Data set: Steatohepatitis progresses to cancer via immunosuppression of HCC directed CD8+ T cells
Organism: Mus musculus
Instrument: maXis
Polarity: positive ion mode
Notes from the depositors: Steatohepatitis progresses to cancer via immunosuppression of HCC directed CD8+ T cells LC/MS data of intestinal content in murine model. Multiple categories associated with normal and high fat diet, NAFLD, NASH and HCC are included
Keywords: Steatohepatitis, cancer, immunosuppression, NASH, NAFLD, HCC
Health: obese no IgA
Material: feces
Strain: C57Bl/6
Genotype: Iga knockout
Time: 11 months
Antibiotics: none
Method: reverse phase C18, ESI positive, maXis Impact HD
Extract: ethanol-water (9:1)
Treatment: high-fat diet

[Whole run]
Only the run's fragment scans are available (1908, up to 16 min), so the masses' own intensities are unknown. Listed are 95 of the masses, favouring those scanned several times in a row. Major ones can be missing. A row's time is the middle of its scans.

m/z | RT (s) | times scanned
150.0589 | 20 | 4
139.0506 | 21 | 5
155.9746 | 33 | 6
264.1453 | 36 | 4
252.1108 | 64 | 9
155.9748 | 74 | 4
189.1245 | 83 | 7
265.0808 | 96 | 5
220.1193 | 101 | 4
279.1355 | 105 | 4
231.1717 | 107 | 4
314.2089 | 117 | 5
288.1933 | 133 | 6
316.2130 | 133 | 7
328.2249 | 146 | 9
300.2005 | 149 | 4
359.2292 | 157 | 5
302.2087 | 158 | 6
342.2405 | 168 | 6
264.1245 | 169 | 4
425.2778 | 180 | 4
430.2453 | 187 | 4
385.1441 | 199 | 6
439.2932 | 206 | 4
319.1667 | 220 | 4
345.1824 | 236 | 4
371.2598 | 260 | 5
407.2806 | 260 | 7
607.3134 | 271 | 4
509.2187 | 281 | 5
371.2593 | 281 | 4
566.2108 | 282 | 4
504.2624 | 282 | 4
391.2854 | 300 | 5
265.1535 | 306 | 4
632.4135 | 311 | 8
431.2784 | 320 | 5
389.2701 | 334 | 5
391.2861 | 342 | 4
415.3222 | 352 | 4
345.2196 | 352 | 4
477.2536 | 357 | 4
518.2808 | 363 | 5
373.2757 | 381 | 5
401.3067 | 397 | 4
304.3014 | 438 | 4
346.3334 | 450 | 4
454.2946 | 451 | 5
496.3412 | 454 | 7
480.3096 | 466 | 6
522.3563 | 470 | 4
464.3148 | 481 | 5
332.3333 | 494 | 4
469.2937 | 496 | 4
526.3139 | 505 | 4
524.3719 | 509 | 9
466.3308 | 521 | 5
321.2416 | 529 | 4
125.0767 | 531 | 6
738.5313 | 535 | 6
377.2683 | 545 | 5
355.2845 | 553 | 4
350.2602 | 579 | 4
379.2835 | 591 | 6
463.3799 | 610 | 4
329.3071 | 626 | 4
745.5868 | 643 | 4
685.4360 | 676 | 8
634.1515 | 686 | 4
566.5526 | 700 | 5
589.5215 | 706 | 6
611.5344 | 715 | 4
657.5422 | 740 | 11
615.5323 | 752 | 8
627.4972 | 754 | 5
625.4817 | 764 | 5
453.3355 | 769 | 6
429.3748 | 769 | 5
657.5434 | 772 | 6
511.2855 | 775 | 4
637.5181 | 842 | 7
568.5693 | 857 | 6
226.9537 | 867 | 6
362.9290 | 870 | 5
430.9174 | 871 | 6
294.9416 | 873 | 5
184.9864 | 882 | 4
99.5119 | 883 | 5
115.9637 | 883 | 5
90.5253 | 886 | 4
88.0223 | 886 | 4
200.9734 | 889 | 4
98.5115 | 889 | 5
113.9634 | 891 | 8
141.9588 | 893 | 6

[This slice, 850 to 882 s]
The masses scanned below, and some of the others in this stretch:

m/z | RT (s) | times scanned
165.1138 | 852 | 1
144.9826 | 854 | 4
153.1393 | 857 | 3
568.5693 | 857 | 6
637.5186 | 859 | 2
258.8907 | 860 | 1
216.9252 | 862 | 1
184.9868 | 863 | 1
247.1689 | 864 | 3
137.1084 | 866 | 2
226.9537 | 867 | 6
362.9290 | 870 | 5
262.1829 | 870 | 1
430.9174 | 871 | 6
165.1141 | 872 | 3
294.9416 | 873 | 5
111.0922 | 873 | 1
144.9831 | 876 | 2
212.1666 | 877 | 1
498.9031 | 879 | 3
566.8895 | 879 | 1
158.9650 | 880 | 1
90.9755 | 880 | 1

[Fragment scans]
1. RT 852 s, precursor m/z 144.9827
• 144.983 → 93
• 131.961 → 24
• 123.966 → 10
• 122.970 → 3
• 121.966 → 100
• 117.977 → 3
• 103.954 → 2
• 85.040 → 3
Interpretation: Reads as inorganic or metal-containing ion.

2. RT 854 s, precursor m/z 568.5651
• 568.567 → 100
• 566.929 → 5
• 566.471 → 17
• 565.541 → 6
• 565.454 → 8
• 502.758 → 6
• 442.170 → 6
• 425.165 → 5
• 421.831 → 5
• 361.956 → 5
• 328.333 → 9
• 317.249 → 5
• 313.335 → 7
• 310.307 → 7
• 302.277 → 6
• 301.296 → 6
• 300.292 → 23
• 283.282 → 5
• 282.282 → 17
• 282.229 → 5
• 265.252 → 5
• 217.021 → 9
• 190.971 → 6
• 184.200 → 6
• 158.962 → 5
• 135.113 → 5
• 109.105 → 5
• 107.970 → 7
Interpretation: Ion formula C36H74NO3+; adduct and structure open. This scan alone may not settle the call.

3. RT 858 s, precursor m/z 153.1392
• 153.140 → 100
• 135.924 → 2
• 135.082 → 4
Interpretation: Best ion formula, uncertain: C9H17N2+. This scan alone may not settle the call.

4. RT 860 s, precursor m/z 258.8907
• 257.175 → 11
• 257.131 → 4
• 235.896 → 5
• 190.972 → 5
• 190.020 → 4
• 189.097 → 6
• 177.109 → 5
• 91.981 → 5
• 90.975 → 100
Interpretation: Reads as salt cluster ion (CH5O4Cl2Na3K+). This scan alone may not settle the call.

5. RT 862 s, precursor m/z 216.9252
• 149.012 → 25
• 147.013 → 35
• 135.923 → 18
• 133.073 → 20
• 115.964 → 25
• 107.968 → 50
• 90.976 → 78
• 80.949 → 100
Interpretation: Reads as salt cluster ion (C2O2ClF3Na3+). This scan alone may not settle the call.

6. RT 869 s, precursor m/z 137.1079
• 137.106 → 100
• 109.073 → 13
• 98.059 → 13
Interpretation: Best ion formula, uncertain: C8H13N2+. This scan alone may not settle the call.

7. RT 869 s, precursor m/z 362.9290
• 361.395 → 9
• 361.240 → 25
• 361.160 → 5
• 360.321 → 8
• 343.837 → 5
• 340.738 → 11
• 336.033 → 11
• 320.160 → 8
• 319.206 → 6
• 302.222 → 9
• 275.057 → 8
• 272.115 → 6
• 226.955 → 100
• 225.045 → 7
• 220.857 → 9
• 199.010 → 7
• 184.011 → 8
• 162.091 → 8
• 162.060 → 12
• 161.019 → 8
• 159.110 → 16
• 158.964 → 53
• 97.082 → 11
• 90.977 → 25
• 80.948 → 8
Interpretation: Reads as salt cluster ion. This scan alone may not settle the call.

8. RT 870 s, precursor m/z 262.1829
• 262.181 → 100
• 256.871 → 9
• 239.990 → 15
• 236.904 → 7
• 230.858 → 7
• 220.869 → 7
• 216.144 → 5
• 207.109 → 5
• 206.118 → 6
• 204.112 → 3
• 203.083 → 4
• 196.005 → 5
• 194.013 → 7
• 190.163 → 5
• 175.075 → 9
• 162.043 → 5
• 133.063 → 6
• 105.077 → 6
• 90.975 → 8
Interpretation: Best ion formula, uncertain: C16H24NO2+. This scan alone may not settle the call.

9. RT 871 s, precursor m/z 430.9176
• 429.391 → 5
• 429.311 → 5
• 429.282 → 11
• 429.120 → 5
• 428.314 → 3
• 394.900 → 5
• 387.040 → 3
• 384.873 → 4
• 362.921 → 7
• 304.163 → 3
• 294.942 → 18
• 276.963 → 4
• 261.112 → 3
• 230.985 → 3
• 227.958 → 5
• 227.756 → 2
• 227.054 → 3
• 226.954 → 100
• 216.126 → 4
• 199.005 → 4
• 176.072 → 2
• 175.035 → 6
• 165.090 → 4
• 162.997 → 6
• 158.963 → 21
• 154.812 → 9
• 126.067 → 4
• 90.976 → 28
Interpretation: Reads as salt cluster ion.

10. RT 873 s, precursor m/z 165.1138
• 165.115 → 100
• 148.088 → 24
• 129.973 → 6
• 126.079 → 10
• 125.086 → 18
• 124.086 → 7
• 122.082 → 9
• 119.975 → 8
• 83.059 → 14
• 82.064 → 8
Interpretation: Ion formula C8H13N4+; adduct and structure open. This scan alone may not settle the call.
Peak assignments:
- 82.064: C5H8N+ (C3H5N3 lost)
- 83.059: C4H7N2+ (C4H6N2 lost)
- 124.086: C6H10N3+ (C2H3N lost)
- 148.088: C8H10N3+ (NH3 lost)
- 165.115: C8H13N4+ (precursor)

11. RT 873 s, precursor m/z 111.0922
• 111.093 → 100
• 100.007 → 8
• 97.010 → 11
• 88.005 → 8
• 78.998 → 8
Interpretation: Best ion formula, uncertain: C6H11N2+. This scan alone may not settle the call.

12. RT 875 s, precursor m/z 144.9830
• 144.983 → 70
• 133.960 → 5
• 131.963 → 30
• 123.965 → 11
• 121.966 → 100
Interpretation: Best ion formula, uncertain: C5H2N2NaS+. This scan alone may not settle the call. Much of the strong signal is not assigned to this ion.

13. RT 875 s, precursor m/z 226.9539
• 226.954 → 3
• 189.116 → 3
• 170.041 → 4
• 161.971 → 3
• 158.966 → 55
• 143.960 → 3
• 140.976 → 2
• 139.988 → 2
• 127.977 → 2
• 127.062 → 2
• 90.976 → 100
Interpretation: Reads as salt cluster ion. This scan alone may not settle the call.

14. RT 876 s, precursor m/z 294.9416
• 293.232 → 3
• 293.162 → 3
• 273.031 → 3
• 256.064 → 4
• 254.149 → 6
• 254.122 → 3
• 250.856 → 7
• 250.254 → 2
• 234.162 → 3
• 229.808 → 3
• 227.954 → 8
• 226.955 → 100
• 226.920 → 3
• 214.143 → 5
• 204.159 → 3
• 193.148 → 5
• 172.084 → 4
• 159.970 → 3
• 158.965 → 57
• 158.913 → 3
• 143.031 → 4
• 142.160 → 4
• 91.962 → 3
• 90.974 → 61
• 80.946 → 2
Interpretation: Reads as salt cluster ion.

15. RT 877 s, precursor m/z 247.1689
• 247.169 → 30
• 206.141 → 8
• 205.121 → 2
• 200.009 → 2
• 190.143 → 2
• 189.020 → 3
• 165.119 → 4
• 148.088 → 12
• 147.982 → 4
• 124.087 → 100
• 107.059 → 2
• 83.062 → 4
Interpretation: Best ion formula, uncertain: C12H19N6+. This scan alone may not settle the call.
Peak assignments:
- 83.062: C4H7N2+
- 124.087: C6H10N3+
- 148.088: C8H10N3+ (C4H9N3 lost)
- 206.141: C10H16N5+ (C2H3N lost)
- 247.169: C12H19N6+ (precursor)

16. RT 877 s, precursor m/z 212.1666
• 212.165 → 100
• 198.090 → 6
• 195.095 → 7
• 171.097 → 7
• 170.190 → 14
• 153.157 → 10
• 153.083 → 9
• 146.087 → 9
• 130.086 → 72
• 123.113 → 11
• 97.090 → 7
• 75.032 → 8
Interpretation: C12H22NO2+; most likely C12H21NO2 as [M+H]+. No structure assigned. This scan alone may not settle the call.
Ranked candidates for C12H21NO2 [M+H]+:
- 15% cyclohexyl piperidine-2-carboxylate, O=C(OC1CCCCC1)C1CCCCN1
- 6% 1-cyclohexylpiperidine-2-carboxylic acid, O=C(O)C1CCCCN1C1CCCCC1
- 79% not listed
Peak assignments:
- 130.086: C6H12NO2+ (C6H10 lost)
- 212.165: C12H22NO2+ (precursor)

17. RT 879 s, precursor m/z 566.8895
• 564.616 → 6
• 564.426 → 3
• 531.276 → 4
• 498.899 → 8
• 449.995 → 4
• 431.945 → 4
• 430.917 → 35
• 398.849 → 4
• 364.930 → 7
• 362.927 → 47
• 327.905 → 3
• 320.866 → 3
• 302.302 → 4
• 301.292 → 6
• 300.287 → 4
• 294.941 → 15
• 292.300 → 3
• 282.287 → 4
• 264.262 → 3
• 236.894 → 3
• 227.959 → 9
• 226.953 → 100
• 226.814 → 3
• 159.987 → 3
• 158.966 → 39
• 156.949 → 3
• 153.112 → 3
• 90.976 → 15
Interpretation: Reads as salt cluster ion.

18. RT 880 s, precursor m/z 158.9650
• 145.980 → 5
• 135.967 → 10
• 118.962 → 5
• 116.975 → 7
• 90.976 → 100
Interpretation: Reads as salt cluster ion. This scan alone may not settle the call.

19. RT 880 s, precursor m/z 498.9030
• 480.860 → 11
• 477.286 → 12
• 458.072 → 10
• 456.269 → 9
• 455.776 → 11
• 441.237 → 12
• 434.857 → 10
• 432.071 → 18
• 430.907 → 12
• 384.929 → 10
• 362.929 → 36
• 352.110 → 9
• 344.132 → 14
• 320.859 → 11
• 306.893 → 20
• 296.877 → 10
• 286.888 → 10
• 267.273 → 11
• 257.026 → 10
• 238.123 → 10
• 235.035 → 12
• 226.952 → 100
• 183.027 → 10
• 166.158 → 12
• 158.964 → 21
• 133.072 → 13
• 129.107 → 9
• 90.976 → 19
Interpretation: Reads as salt cluster ion. This scan alone may not settle the call.

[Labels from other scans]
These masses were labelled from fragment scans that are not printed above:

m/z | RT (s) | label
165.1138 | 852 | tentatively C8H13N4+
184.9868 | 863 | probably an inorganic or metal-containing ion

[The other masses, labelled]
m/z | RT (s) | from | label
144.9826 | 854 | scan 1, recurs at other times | probably an inorganic or metal-containing ion (perhaps background, or a peak's tail)
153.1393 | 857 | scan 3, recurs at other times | tentatively C9H17N2+ (perhaps background, or a peak's tail)
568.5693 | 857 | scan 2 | probably C36H74NO3+
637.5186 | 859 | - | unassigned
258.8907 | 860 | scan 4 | probably a salt cluster ion
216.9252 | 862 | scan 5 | probably a salt cluster ion
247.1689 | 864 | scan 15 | tentatively C12H19N6+
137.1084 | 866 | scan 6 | tentatively C8H13N2+
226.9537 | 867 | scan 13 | probably a salt cluster ion
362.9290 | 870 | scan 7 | probably a salt cluster ion
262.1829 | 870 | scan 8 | tentatively C16H24NO2+
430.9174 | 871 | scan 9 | probably a salt cluster ion
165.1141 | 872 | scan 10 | probably C8H13N4+
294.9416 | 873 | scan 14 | probably a salt cluster ion
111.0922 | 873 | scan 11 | tentatively C6H11N2+
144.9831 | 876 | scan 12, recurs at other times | tentatively C5H2N2NaS+ (the spectrum may be mixed) (perhaps background, or a peak's tail)
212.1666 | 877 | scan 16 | probably C12H21NO2 [M+H]+
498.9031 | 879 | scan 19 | probably a salt cluster ion
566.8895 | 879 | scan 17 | probably a salt cluster ion
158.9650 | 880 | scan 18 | probably a salt cluster ion
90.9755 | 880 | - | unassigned